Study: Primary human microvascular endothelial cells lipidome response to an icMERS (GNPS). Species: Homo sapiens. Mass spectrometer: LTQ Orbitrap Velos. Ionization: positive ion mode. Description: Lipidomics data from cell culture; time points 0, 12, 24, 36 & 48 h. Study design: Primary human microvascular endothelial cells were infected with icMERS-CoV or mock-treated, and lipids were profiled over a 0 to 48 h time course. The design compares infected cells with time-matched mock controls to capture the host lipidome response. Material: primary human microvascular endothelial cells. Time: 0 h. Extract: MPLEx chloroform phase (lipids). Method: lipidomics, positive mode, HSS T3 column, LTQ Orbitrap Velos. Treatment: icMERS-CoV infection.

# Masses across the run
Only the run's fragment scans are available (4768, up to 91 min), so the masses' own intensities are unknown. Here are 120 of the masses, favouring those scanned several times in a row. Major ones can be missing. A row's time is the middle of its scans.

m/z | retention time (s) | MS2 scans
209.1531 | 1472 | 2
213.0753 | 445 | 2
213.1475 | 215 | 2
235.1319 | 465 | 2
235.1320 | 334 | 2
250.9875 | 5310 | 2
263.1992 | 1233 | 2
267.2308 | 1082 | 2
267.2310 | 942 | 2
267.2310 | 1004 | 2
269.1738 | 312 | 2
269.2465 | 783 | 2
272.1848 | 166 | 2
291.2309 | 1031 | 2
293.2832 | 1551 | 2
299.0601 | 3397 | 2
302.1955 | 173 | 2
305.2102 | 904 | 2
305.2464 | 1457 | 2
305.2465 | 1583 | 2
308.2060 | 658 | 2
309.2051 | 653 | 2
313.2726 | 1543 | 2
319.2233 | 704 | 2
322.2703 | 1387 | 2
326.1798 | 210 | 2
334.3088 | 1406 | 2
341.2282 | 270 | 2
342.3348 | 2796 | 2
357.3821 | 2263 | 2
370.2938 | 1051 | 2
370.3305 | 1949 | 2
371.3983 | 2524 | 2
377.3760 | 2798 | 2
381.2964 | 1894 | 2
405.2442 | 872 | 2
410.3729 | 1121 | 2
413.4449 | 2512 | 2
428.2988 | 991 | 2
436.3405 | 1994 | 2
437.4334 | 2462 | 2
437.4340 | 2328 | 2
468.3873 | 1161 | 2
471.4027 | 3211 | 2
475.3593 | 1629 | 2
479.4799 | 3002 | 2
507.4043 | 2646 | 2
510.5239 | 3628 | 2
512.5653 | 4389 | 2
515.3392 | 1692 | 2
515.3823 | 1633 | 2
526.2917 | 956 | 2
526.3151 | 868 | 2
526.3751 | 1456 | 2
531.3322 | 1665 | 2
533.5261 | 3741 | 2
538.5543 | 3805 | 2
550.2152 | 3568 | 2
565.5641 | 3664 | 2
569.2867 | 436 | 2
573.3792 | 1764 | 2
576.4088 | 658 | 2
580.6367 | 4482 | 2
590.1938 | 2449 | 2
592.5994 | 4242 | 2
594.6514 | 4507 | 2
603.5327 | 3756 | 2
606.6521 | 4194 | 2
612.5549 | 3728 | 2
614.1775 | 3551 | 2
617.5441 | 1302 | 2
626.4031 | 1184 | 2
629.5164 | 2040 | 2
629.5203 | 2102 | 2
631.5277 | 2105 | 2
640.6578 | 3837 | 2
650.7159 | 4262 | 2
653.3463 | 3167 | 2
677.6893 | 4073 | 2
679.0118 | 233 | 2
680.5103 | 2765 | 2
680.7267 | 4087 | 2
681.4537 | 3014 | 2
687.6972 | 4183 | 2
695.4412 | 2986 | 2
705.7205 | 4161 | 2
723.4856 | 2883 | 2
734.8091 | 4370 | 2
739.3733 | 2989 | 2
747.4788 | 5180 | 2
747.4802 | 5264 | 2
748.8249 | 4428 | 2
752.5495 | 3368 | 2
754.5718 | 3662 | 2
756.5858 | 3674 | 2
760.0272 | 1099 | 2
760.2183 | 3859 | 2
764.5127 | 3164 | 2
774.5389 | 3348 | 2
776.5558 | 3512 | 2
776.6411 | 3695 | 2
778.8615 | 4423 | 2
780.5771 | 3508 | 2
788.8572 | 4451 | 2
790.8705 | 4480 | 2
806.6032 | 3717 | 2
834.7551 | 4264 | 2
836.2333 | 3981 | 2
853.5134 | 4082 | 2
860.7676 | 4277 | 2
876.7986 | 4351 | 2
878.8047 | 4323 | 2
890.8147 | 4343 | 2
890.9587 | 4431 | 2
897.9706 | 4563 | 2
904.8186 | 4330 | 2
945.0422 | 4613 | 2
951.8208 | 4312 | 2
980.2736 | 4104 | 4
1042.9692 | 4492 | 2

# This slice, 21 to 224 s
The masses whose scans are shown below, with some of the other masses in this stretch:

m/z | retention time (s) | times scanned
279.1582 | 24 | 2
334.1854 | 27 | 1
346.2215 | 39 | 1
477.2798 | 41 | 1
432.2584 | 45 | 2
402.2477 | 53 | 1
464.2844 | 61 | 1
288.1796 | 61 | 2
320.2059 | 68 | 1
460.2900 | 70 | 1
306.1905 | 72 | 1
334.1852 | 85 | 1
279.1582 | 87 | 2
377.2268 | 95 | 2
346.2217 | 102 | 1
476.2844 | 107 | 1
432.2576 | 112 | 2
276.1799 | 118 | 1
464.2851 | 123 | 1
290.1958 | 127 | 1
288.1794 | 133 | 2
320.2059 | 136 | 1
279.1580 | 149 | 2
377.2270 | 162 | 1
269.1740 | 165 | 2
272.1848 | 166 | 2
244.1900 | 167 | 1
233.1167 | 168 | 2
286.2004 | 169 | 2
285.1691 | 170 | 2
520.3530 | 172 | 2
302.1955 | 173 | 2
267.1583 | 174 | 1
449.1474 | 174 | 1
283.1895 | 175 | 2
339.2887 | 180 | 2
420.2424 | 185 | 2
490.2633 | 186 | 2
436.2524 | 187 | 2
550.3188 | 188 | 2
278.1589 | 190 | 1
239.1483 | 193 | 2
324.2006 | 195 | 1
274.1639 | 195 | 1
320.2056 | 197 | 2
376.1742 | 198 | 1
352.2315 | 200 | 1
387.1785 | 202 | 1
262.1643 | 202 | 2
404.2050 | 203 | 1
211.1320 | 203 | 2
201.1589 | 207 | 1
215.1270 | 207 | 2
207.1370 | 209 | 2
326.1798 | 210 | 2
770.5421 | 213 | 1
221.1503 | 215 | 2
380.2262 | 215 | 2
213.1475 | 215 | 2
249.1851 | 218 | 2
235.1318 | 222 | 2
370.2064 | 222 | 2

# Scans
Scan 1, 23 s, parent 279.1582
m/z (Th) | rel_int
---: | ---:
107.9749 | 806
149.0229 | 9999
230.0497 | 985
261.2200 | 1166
Ion C16H23O4+, likely [M+H]+ of C16H22O4; structure open. Confidence 0.78.

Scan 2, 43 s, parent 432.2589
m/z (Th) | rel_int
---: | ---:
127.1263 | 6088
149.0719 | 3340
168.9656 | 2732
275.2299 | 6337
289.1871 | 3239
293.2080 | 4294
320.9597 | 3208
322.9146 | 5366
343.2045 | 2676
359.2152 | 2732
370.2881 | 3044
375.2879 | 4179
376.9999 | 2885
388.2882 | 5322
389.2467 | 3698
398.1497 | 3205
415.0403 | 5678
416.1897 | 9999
Formula: undetermined. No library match.

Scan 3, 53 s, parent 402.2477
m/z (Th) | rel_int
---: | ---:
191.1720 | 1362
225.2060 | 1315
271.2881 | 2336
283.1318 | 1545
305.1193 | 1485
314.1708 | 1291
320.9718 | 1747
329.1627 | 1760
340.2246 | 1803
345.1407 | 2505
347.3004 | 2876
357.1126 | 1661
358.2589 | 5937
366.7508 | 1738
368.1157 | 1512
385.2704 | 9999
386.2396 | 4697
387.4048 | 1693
Precursor loses CO2 to 358.2589. Formula: undetermined. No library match.

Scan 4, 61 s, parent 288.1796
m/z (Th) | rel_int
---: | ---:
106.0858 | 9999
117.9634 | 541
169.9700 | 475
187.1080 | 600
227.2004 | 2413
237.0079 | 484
Ion formula probably C14H26NO5+. Confidence 0.74.

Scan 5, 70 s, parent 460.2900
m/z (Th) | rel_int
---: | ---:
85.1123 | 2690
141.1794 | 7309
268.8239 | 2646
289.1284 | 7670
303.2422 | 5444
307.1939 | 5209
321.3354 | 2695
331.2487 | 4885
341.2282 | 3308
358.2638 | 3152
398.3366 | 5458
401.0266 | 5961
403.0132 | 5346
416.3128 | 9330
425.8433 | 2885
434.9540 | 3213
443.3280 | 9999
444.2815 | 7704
Precursor loses C5H7NO3 to 331.2487. Formula: undetermined. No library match.

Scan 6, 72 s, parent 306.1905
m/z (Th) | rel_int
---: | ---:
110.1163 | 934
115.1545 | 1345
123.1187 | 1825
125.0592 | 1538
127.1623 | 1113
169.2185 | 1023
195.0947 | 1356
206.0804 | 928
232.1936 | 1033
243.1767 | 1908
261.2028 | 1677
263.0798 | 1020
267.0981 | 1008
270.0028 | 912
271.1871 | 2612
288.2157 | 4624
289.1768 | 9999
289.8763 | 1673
Formula: undetermined. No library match.

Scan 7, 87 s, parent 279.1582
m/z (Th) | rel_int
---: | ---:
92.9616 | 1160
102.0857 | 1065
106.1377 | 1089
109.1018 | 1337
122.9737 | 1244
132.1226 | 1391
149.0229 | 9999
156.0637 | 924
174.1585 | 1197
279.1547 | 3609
Fragments: 149.0229 C8H5O3+, 109.1018 C8H13+. Ion C16H23O4+, likely [M+H]+ of C16H22O4; structure open. Confidence 0.96. Class: Benzene and substituted derivatives.
Candidates for C16H22O4 [M+H]+, with the chance of each:
- Dibutyl phthalate, CCCCOC(=O)c1ccccc1C(=O)OCCCC (38%)
- Diisobutyl phthalate, CC(C)COC(=O)c1ccccc1C(=O)OCC(C)C (5%)
- Octyl hydrogen phthalate, CCCCCCCCOC(=O)c1ccccc1C(=O)O (4%)
- something else (53%)

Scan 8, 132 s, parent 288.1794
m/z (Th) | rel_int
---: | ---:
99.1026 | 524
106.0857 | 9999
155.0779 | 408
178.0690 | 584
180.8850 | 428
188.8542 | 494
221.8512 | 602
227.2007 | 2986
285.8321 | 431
The ion is C14H26NO5+. This scan alone may not settle the call. Confidence 0.91.

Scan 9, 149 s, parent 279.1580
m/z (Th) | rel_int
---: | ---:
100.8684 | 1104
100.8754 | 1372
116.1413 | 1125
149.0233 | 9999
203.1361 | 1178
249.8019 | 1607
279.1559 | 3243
Ion C16H23O4+, likely [M+H]+ of C16H22O4; structure open. Confidence 0.91. Class: Benzene and substituted derivatives.

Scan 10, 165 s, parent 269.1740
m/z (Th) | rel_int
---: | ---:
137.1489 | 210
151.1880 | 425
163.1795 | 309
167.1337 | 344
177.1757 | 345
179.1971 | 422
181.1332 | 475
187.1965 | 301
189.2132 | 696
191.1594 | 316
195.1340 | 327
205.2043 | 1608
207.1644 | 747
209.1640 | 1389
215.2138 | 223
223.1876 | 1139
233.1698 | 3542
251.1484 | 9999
The ion is C15H25O4+. This scan alone may not settle the call. Some main peaks are unassigned, so the spectrum may be mixed.

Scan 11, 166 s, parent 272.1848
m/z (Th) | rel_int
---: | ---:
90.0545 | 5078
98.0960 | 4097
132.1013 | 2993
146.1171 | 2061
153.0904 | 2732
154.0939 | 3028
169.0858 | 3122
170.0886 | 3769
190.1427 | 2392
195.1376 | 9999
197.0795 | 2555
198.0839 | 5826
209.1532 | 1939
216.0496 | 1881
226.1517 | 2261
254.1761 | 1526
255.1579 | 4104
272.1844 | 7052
Fragments: 255.1579 C14H23O4+, 195.1376 C12H19O2+, 169.0858 C9H13O3+, 132.1013 C6H14NO2+, 98.0960 C6H12N+, 90.0545 C3H8NO2+. The ion is C14H26NO4+. Confidence 0.93.

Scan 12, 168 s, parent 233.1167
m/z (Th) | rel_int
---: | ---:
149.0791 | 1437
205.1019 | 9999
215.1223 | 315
The ion is C14H17O3+. This scan alone may not settle the call. Some main peaks are unassigned, so the spectrum may be mixed.

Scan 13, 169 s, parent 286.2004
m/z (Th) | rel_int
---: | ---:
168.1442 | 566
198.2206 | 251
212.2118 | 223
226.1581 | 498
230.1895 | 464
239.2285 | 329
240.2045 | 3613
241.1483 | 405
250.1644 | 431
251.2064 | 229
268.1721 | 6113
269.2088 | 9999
The ion is C15H28NO4+. This scan alone may not settle the call. Some main peaks are unassigned, so the spectrum may be mixed.

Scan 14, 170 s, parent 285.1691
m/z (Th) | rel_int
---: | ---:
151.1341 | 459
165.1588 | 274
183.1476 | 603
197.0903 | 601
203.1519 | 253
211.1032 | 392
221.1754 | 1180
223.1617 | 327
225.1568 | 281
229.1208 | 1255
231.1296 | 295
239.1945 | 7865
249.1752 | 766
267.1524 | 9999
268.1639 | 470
The ion is C15H25O5+. This scan alone may not settle the call. Some main peaks are unassigned, so the spectrum may be mixed.

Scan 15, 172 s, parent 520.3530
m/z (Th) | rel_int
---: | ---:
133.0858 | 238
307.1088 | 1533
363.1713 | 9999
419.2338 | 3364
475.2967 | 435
Assigned ions: 419.2338 C24H36O4P+, 363.1713 C20H28O4P+. Ion C30H51NO4P+, likely [M+NH4]+ of C30H47O4P; structure open. Confidence 0.75.
Candidates for C30H47O4P [M+NH4]+, with the chance of each:
- bis(2,4-ditert-butylphenyl) ethyl phosphate, CCOP(=O)(Oc1ccc(C(C)(C)C)cc1C(C)(C)C)Oc1ccc(C(C)(C)C)cc1C(C)(C)C (43%)
- something else (57%)

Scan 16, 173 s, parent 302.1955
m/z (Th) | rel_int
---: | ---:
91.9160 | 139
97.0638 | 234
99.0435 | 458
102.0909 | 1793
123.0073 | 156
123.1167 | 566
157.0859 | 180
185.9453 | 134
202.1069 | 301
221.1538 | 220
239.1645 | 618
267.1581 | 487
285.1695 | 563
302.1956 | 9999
The ion is C15H28NO5+. Confidence 0.91.

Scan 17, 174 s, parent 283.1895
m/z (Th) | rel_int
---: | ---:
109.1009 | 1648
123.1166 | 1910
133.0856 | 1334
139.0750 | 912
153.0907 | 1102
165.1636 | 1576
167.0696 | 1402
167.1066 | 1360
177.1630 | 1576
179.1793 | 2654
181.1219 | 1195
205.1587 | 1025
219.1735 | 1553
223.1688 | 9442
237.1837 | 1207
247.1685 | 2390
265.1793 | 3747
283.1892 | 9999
Fragment formulas: 265.1793 C16H25O3+, 223.1688 C14H23O2+. Ion C16H27O4+, likely [M+H]+ of C16H26O4; structure open. Confidence 0.87.

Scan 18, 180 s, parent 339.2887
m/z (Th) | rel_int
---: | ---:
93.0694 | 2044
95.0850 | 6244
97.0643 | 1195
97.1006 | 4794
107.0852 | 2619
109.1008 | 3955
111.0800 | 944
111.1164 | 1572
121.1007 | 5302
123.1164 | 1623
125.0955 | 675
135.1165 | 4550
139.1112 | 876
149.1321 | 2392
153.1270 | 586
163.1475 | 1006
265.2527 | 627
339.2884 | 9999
The ion is C21H39O3+. Confidence 1.00.

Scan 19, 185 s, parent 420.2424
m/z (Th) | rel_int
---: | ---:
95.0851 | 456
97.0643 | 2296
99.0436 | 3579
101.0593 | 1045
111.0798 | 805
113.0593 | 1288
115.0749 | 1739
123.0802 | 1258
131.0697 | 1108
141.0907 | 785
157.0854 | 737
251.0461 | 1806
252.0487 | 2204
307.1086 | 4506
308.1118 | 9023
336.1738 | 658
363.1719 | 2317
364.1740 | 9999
By mass alone: 123.0802 C8H11O+, 115.0749 C6H11O2+, 113.0593 C6H9O2+, 99.0436 C5H7O2+, 97.0643 C6H9O+. Formula: undetermined. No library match.

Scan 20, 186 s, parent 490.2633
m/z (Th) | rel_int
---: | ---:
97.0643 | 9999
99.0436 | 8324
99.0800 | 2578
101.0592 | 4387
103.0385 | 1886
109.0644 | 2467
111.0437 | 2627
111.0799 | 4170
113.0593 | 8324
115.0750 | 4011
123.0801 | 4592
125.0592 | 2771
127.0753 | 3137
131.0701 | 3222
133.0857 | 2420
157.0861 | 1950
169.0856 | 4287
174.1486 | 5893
Fragment formulas: 174.1486 C9H20NO2+, 113.0593 C6H9O2+, 99.0436 C5H7O2+, 97.0643 C6H9O+. Ion formula probably C23H40NO10+. Confidence 0.57.

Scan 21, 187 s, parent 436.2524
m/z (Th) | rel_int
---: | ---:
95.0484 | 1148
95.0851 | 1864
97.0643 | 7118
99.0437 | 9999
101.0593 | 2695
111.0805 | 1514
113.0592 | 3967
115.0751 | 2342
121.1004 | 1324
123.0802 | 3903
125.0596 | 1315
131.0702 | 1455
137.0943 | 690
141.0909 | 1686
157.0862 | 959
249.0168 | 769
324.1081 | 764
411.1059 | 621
Ion C20H38NO9+, likely [M+NH4]+ of C20H34O9; structure open. Confidence 0.83.

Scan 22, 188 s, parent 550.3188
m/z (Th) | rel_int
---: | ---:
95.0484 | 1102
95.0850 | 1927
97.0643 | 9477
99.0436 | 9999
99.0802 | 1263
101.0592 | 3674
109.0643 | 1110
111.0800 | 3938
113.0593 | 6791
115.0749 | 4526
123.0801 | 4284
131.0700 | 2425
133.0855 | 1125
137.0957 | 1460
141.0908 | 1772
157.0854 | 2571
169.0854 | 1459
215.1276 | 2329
By mass alone: 123.0801 C8H11O+, 115.0749 C6H11O2+, 113.0593 C6H9O2+, 99.0436 C5H7O2+, 97.0643 C6H9O+. Tentative formulas, best first: C26H48NO11+, score 0.48. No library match.

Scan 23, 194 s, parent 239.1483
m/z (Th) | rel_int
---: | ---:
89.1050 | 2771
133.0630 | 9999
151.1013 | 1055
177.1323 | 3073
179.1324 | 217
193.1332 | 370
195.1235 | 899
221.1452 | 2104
The ion is C10H23O6+. This scan alone may not settle the call. Some main peaks are unassigned, so the spectrum may be mixed.

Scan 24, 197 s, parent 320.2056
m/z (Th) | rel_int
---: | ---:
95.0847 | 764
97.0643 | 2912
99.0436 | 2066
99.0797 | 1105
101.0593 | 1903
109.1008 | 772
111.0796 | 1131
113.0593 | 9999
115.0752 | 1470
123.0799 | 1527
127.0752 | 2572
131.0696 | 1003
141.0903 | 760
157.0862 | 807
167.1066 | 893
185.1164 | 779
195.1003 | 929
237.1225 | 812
By mass alone: 127.0752 C7H11O2+, 113.0593 C6H9O2+, 101.0593 C5H9O2+, 99.0436 C5H7O2+, 97.0643 C6H9O+. Tentative formulas, best first: C15H30NO6+, score 0.80. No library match.

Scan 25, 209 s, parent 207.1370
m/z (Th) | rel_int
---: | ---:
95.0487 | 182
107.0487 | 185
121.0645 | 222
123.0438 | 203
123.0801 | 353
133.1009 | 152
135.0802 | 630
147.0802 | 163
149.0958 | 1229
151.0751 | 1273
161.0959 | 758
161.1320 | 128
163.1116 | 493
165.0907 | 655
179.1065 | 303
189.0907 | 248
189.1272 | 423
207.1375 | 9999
The ion is C13H19O2+. Confidence 0.98.

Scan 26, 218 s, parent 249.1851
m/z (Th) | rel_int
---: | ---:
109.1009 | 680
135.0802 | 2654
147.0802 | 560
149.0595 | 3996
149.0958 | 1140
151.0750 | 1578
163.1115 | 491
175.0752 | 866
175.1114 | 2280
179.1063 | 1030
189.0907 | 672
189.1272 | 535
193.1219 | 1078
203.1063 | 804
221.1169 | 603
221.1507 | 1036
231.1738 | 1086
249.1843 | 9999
Fragments: 175.1114 C12H15O+, 149.0595 C9H9O2+, 135.0802 C9H11O+. Ion C16H25O2+, likely [M+H]+ of C16H24O2; structure open. Confidence 0.94.

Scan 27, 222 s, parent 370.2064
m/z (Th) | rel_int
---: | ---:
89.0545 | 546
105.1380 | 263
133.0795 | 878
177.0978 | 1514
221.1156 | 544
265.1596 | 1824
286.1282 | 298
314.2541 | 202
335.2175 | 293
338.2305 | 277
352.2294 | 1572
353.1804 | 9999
Precursor loses NH3 to 353.1804. Tentative formulas, best first: C15H32NO9+, score 0.16. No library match.

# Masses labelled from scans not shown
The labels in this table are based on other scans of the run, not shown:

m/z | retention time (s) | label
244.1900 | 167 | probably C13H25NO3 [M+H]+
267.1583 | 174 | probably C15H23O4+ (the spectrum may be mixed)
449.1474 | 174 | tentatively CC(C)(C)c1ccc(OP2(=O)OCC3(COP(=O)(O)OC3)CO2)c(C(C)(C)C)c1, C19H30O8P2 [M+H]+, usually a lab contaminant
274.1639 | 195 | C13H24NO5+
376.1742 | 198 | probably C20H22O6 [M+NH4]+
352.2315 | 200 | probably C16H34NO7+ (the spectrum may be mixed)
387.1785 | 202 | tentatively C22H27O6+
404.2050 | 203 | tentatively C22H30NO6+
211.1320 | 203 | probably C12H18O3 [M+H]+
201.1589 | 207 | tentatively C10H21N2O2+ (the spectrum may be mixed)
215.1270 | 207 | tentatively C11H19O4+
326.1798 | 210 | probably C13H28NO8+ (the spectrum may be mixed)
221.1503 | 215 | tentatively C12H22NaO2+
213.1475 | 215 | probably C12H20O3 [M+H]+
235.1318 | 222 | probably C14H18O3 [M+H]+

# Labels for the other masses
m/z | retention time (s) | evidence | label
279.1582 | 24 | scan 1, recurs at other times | probably C16H22O4 [M+H]+ (perhaps background, or a peak's tail)
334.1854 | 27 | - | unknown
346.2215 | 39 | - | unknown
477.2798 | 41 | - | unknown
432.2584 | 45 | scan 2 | unknown
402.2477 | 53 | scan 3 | unknown
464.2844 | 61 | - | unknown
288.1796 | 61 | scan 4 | tentatively C14H26NO5+
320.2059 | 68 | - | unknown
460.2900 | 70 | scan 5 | unknown
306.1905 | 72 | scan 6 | unknown
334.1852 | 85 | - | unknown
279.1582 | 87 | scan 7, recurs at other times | probably C16H22O4 [M+H]+ (perhaps background, or a peak's tail)
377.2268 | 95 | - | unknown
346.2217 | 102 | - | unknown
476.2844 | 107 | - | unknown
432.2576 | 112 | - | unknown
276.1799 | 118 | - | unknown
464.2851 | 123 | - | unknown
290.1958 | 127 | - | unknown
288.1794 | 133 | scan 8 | probably C14H26NO5+
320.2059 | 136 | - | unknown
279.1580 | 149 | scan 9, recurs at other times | probably C16H22O4 [M+H]+ (perhaps background, or a peak's tail)
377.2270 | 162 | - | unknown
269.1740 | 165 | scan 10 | probably C15H25O4+ (the spectrum may be mixed)
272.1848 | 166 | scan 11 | C14H26NO4+
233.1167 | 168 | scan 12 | probably C14H17O3+ (the spectrum may be mixed)
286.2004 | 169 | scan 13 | probably C15H28NO4+ (the spectrum may be mixed)
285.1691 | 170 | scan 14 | probably C15H25O5+ (the spectrum may be mixed)
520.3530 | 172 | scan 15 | probably C30H47O4P [M+NH4]+
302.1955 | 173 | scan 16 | C15H28NO5+
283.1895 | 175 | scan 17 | probably C16H26O4 [M+H]+
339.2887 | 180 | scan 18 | C21H39O3+
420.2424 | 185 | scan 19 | unknown
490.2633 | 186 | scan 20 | tentatively C23H40NO10+
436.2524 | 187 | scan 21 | probably C20H34O9 [M+NH4]+
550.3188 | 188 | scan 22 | unknown
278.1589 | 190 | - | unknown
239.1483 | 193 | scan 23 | probably C10H23O6+ (the spectrum may be mixed)
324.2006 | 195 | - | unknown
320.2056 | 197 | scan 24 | unknown
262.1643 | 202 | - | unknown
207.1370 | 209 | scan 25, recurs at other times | C13H19O2+ (perhaps background, or a peak's tail)
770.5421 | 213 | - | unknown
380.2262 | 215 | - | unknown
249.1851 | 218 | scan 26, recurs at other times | probably C16H24O2 [M+H]+ (perhaps background, or a peak's tail)
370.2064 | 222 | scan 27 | unknown